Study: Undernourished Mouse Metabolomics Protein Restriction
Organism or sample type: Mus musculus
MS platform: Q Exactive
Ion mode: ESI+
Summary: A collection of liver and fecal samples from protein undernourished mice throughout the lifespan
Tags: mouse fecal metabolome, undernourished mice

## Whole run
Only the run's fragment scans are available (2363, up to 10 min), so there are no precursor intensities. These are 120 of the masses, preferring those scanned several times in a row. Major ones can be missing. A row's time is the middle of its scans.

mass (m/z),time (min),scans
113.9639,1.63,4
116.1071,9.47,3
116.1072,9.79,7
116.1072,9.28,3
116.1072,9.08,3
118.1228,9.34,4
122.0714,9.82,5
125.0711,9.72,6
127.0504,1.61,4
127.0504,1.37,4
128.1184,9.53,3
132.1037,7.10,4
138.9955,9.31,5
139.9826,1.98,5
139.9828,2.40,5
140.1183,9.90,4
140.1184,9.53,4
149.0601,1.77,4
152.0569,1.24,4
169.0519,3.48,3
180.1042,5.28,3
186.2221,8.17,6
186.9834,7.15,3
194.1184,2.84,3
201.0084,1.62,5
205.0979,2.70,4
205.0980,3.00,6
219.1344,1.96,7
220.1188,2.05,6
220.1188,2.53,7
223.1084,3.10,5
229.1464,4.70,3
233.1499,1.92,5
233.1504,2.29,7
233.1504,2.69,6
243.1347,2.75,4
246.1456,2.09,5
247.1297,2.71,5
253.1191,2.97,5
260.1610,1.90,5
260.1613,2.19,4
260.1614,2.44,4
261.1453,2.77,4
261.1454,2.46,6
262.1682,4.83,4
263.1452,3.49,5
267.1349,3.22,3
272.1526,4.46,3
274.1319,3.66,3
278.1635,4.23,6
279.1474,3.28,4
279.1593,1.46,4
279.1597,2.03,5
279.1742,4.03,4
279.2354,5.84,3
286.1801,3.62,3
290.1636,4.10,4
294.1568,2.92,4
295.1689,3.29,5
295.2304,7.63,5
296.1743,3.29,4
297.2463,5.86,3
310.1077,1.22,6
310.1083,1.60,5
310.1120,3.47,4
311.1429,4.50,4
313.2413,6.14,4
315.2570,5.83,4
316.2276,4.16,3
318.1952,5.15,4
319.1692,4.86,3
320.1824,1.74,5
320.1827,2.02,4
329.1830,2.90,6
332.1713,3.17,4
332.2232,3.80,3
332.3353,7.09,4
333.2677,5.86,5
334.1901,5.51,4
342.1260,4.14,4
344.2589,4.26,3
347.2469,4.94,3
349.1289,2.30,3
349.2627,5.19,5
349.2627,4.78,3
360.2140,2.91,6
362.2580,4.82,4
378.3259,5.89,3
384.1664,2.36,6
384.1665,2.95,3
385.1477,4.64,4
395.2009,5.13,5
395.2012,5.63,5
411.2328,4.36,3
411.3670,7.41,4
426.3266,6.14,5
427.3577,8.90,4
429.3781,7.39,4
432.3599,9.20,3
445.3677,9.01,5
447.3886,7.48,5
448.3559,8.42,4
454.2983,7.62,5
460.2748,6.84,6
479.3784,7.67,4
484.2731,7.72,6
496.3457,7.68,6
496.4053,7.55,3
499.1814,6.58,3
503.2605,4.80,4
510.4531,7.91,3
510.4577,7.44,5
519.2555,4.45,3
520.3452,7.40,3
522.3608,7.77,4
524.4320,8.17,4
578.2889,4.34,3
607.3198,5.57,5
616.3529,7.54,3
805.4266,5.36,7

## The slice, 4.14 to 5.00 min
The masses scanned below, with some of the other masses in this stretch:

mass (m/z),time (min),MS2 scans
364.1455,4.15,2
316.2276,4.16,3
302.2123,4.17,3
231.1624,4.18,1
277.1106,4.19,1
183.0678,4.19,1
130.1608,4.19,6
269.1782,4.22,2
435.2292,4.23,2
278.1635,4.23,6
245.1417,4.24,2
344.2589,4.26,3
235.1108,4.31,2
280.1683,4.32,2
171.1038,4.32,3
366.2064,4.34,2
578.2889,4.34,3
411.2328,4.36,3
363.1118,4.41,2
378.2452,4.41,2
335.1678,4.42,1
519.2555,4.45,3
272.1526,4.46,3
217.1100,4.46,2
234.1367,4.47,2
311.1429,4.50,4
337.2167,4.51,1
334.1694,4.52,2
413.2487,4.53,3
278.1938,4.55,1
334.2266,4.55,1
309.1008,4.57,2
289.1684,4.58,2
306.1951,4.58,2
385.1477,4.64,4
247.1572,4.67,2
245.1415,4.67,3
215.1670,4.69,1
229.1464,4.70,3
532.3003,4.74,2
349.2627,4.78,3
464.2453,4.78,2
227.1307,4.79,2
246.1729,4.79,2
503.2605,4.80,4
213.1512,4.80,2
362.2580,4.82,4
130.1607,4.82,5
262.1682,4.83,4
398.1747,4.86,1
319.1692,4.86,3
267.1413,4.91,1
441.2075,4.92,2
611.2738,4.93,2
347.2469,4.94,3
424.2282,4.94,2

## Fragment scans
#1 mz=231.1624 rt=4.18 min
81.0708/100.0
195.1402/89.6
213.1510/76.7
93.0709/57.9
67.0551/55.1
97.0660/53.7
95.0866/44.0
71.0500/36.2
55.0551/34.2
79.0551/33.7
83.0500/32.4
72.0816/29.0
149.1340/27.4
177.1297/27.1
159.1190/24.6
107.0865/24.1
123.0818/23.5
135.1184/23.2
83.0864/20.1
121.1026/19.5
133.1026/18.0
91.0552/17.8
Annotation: The ion is C13H19N4+. Possibly formed in the source.
Peak formulas, by exact mass:
55.0551 C4H7+
67.0551 C5H7+
72.0816 C4H10N+
79.0551 C6H7+
81.0708 C6H9+
83.0864 C6H11+
91.0552 C7H7+
93.0709 C7H9+
95.0866 C7H11+
107.0865 C8H11+
121.1026 C9H13+
133.1026 C10H13+ (C3H6N4 lost)
135.1184 C10H15+ (C3H4N4 lost)
149.1340 C11H17+ (C2H2N4 lost)

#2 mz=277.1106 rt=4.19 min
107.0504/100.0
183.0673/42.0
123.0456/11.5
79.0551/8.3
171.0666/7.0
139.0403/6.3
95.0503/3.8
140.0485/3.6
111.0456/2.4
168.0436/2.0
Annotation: Likely formula C15H16O5 ([M+H]+, ion C15H17O5+). Class: Benzene and substituted derivatives.
Peak formulas, by exact mass:
79.0551 C6H7+
107.0504 C7H7O+
123.0456 C7H7O2+
139.0403 C7H7O3+
171.0666 C8H11O4+
Structure candidates for C15H16O5 [M+H]+, most likely first:
0.07 COc1cc(O)c(Cc2ccccc2O)c(OC)c1O (in silico)
0.03 COc1cc(Cc2ccccc2O)c(O)c(OC)c1O (in silico)
0.90 other

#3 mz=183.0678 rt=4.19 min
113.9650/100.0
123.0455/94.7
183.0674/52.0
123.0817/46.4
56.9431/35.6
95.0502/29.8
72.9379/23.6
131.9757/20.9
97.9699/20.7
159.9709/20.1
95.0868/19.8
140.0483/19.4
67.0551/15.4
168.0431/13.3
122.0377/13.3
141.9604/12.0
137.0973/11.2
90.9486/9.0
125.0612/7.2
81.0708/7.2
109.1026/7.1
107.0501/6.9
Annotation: Mass differences fit C2H4O2 to 123.0455. Fragments with one fitting formula: 125.0612 C7H9O2+, 123.0817 C8H11O+, 107.0501 C7H7O+, 95.0868 C7H11+, 95.0502 C6H7O+, 81.0708 C6H9+, 67.0551 C5H7+. Formula: undetermined. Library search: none.

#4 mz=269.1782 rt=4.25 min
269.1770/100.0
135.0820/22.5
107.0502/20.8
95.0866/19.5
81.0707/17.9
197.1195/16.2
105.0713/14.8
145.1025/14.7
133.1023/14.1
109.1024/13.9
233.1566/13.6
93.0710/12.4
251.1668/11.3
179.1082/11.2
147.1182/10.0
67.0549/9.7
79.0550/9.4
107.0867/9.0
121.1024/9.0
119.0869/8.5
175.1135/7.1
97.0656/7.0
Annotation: The ion is C15H25O4+.
Peak formulas, by exact mass:
67.0549 C5H7+
79.0550 C6H7+
81.0707 C6H9+
93.0710 C7H9+
95.0866 C7H11+
97.0656 C6H9O+
105.0713 C8H9+
107.0502 C7H7O+
107.0867 C8H11+
109.1024 C8H13+
119.0869 C9H11+
121.1024 C9H13+
133.1023 C10H13+
135.0820 C9H11O+
145.1025 C11H13+
147.1182 C11H15+
179.1082 C11H15O2+ (C4H10O2 lost)
269.1770 precursor

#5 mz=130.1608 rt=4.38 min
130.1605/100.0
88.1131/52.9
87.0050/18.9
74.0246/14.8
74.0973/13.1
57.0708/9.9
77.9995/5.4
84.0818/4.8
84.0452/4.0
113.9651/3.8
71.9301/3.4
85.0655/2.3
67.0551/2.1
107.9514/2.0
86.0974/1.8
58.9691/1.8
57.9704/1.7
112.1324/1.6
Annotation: The ion is C8H20N+. Class: Organonitrogen compounds.
Peak formulas, by exact mass:
57.0708 C4H9+ (C4H11N lost)
74.0973 C4H12N+ (C4H8 lost)
88.1131 C5H14N+ (C3H6 lost)
130.1605 precursor

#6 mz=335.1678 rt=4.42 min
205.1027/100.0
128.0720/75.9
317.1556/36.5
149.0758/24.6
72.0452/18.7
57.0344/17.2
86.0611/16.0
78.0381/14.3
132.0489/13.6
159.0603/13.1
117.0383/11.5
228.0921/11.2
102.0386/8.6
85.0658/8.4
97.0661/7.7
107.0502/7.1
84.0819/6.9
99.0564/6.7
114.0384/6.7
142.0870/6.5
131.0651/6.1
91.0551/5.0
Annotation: Ion formula probably C18H24NO5+. What was isolated is the M+1 isotope of that ion.

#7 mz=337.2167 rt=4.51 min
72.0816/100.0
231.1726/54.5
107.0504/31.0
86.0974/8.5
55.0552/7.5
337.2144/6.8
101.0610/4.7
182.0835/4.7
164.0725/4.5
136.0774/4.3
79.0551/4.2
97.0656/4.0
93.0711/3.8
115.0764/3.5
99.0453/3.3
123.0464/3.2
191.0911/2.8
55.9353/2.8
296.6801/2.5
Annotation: Ion formula probably C21H30NaO2+. This ion alone may not settle the call. Some main peaks are unassigned, so the spectrum may be mixed.

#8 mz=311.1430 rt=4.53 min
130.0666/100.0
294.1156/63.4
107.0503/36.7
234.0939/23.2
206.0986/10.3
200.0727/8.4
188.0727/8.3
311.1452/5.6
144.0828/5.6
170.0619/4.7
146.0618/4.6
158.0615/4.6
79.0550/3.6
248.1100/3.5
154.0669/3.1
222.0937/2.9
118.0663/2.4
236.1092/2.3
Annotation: Ion formula probably C23H19O+. Possibly formed in the source. Some main peaks are unassigned, so the spectrum may be mixed.

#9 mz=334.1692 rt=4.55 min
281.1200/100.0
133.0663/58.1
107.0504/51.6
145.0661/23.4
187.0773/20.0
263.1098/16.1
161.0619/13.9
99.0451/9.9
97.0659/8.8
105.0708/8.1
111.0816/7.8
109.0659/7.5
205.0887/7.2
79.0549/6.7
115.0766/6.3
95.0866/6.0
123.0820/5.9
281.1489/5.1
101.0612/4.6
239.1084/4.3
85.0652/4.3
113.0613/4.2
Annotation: Likely formula C18H20O5 ([M+NH4]+, ion C18H24NO5+).
Peak formulas, by exact mass:
79.0549 C6H7+
85.0652 C5H9O+
95.0866 C7H11+
97.0659 C6H9O+
99.0451 C5H7O2+
101.0612 C5H9O2+
105.0708 C8H9+
107.0504 C7H7O+
109.0659 C7H9O+
111.0816 C7H11O+
115.0766 C6H11O2+
123.0820 C8H11O+
133.0663 C9H9O+
145.0661 C10H9O+
239.1084 C16H15O2+
281.1200 C18H17O3+ (2 H2O + NH3 lost)

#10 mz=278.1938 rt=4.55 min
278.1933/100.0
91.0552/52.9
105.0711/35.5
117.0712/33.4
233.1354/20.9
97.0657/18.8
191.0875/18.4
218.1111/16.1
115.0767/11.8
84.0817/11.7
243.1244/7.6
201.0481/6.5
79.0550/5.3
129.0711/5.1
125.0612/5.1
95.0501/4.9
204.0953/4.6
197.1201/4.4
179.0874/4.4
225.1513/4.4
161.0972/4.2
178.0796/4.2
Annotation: Likely formula C17H27NS ([M+H]+, ion C17H28NS+).
Peak formulas, by exact mass:
79.0550 C6H7+
84.0817 C5H10N+
91.0552 C7H7+
105.0711 C8H9+
117.0712 C9H9+
129.0711 C10H9+
191.0875 C12H15S+ (C5H13N lost)
233.1354 C15H21S+ (C2H7N lost)
278.1933 precursor

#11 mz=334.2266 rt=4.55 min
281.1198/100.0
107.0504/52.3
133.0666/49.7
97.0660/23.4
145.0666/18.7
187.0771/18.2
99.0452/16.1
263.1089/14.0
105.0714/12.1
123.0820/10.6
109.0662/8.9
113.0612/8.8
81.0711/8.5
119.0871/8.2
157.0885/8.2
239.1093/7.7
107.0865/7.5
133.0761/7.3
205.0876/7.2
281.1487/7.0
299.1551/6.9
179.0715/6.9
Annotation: Fragments with one fitting formula: 113.0612 C6H9O2+, 109.0662 C7H9O+, 107.0865 C8H11+, 107.0504 C7H7O+, 99.0452 C5H7O2+, 97.0660 C6H9O+, 81.0711 C6H9+. Formula: undetermined. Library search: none.

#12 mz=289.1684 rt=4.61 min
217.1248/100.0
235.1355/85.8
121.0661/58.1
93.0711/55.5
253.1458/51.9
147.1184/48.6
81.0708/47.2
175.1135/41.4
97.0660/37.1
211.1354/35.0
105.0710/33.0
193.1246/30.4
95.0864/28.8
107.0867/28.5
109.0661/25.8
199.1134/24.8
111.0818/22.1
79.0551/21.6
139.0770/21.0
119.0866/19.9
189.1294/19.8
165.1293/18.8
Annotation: Likely formula C14H24O6 ([M+H]+, ion C14H25O6+).
Peak formulas, by exact mass:
79.0551 C6H7+
81.0708 C6H9+
93.0711 C7H9+
95.0864 C7H11+
97.0660 C6H9O+
105.0710 C8H9+
107.0867 C8H11+
109.0661 C7H9O+
111.0818 C7H11O+
119.0866 C9H11+
121.0661 C8H9O+
199.1134 C14H15O+
253.1458 C14H21O4+ (2 H2O lost)
Structure candidates for C14H24O6 [M+H]+, most likely first:
0.30 3,10-dihydroxy-4,9-dimethyldodec-6-enedioic acid, CC(CC=CCC(C)C(O)CC(=O)O)C(O)CC(=O)O
0.70 other

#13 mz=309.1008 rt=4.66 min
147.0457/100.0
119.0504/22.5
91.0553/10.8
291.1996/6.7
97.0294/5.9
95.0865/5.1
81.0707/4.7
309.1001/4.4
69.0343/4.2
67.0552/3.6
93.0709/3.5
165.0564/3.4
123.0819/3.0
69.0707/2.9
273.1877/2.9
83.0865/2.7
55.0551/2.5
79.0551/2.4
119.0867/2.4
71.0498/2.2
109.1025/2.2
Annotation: Mass differences fit C6H10O5 to 147.0457. Fragments with one fitting formula: 97.0294 C5H5O2+, 95.0865 C7H11+, 91.0553 C7H7+. Tentative formulas, best first: C15H18ClN2O3+ 0.15. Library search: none.

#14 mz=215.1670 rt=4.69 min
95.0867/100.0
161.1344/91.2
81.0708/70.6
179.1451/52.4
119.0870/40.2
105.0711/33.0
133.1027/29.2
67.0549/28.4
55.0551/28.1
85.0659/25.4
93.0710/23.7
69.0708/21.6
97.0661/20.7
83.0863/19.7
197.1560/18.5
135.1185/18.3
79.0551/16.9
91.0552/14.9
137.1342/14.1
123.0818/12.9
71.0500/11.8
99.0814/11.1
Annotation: The ion is C12H23O3+.
Peak formulas, by exact mass:
55.0551 C4H7+
67.0549 C5H7+
69.0708 C5H9+
71.0500 C4H7O+
79.0551 C6H7+
81.0708 C6H9+
83.0863 C6H11+
85.0659 C5H9O+
91.0552 C7H7+
93.0710 C7H9+
95.0867 C7H11+
97.0661 C6H9O+
99.0814 C6H11O+
105.0711 C8H9+
119.0870 C9H11+
133.1027 C10H13+

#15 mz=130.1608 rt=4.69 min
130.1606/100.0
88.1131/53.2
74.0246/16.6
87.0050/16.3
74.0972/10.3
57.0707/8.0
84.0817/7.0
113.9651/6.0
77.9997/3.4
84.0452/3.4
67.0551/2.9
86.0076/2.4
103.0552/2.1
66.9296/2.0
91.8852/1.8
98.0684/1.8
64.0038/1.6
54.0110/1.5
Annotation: The ion is C8H20N+. Class: Organonitrogen compounds.
Peak formulas, by exact mass:
57.0707 C4H9+ (C4H11N lost)
74.0972 C4H12N+ (C4H8 lost)
88.1131 C5H14N+ (C3H6 lost)
130.1606 precursor

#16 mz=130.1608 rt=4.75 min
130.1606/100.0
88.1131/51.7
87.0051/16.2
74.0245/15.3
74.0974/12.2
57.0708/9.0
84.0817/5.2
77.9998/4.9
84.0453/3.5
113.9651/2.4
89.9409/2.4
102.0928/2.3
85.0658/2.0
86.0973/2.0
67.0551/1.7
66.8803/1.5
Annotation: The ion is C8H20N+. Class: Organonitrogen compounds.
Peak formulas, by exact mass:
57.0708 C4H9+ (C4H11N lost)
74.0974 C4H12N+ (C4H8 lost)
88.1131 C5H14N+ (C3H6 lost)
130.1606 precursor

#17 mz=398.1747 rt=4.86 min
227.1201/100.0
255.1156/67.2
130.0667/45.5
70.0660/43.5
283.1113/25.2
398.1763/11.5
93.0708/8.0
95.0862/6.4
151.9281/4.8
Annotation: Likely formula C21H23N3O5 ([M+H]+, ion C21H24N3O5+). Class: Carboxylic acids and derivatives.
Peak formulas, by exact mass:
70.0660 C4H8N+
93.0708 C7H9+
95.0862 C7H11+
130.0667 C9H8N+
227.1201 C14H15N2O+
255.1156 C20H15+
398.1763 precursor

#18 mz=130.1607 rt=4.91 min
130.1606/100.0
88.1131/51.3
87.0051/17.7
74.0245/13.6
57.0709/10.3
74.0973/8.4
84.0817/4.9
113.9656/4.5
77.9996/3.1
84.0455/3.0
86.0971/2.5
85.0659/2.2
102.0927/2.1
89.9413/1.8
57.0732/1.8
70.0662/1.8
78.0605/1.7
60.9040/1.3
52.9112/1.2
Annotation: The ion is C8H20N+. Class: Organonitrogen compounds.
Peak formulas, by exact mass:
57.0709 C4H9+ (C4H11N lost)
74.0973 C4H12N+ (C4H8 lost)
86.0971 C5H12N+ (C3H8 lost)
88.1131 C5H14N+ (C3H6 lost)
130.1606 precursor

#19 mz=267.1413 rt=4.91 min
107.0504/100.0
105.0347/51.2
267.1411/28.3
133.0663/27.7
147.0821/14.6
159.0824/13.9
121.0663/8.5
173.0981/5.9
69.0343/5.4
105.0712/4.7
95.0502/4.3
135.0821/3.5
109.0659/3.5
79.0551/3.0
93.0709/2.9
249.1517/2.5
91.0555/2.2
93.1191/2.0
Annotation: The ion is C18H19O2+.
Peak formulas, by exact mass:
69.0343 C4H5O+
95.0502 C6H7O+
105.0347 C7H5O+
105.0712 C8H9+
107.0504 C7H7O+
121.0663 C8H9O+
133.0663 C9H9O+
267.1411 precursor

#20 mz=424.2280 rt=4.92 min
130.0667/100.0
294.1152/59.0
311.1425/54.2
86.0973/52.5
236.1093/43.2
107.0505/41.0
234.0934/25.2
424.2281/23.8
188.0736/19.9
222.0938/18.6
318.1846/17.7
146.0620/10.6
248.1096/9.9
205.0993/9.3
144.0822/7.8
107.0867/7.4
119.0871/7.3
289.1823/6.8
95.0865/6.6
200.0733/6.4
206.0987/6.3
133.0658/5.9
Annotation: Likely formula C24H29N3O4 ([M+H]+, ion C24H30N3O4+). Class: Carboxylic acids and derivatives.
Peak formulas, by exact mass:
86.0973 C5H12N+
95.0865 C7H11+
107.0505 C7H7O+
107.0867 C8H11+
130.0667 C9H8N+
133.0658 C9H9O+
144.0822 C10H10N+
234.0934 C16H12NO+
236.1093 C16H14NO+
311.1425 C23H19O+
318.1846 C22H24NO+
424.2281 precursor

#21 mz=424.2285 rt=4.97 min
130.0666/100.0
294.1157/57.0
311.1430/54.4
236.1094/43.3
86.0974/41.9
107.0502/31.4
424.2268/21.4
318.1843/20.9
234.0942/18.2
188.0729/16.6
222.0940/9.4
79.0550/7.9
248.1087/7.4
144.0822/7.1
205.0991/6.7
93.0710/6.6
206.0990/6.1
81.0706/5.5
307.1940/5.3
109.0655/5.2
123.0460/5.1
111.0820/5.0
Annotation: Likely formula C24H29N3O4 ([M+H]+, ion C24H30N3O4+). Class: Carboxylic acids and derivatives.
Peak formulas, by exact mass:
79.0550 C6H7+
81.0706 C6H9+
86.0974 C5H12N+
93.0710 C7H9+
107.0502 C7H7O+
109.0655 C7H9O+
130.0666 C9H8N+
144.0822 C10H10N+
205.0991 C11H13N2O2+
248.1087 C17H14NO+
311.1430 C23H19O+
424.2268 precursor

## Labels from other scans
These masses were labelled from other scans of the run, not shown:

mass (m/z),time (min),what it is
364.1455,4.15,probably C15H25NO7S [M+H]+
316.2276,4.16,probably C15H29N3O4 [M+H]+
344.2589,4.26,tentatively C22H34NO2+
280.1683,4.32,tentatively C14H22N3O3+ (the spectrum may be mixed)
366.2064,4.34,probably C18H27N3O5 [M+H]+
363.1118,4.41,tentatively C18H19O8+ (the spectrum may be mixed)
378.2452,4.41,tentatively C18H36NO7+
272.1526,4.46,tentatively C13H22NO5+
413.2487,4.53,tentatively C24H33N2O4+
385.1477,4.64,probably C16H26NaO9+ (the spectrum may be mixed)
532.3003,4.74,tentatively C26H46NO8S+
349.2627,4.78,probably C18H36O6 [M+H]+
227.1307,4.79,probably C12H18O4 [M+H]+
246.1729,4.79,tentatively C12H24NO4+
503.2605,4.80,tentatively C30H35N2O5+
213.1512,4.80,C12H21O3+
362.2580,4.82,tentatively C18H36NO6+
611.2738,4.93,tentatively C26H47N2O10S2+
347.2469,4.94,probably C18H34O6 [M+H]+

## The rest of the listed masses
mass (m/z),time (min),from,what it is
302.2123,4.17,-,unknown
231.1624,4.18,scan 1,probably C13H19N4+
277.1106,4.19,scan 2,probably C15H16O5 [M+H]+
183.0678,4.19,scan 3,unknown
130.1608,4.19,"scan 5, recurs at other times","C8H20N+ (perhaps background, or a peak's tail)"
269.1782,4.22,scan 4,C15H25O4+
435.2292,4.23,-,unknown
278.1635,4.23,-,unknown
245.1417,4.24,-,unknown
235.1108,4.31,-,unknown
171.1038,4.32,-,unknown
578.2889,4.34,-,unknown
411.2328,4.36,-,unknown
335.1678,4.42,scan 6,perhaps an isotope peak of C18H24NO5+
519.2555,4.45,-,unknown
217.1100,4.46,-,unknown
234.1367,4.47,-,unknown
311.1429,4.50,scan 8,tentatively C23H19O+ (the spectrum may be mixed)
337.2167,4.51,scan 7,tentatively C21H30NaO2+ (the spectrum may be mixed)
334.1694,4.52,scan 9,probably C18H20O5 [M+NH4]+
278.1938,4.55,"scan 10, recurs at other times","probably C17H27NS [M+H]+ (perhaps background, or a peak's tail)"
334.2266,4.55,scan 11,unknown
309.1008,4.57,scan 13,unknown
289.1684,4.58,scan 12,probably C14H24O6 [M+H]+
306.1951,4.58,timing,probably [M+NH4]+ of the molecule that gives 289.1684 (C14H24O6)
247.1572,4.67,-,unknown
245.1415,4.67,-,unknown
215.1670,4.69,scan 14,C12H23O3+
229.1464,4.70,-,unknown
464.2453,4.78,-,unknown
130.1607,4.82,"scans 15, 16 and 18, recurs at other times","C8H20N+ (perhaps background, or a peak's tail)"
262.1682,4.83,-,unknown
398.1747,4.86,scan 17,probably C21H23N3O5 [M+H]+
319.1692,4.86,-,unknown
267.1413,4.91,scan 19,C18H19O2+
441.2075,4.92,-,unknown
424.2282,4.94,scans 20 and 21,probably C24H29N3O4 [M+H]+

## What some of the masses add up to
- At 4.58 min, 2 masses probably come from one molecule, C14H24O6: 289.1684 [M+H]+ and 306.1951 [M+NH4]+.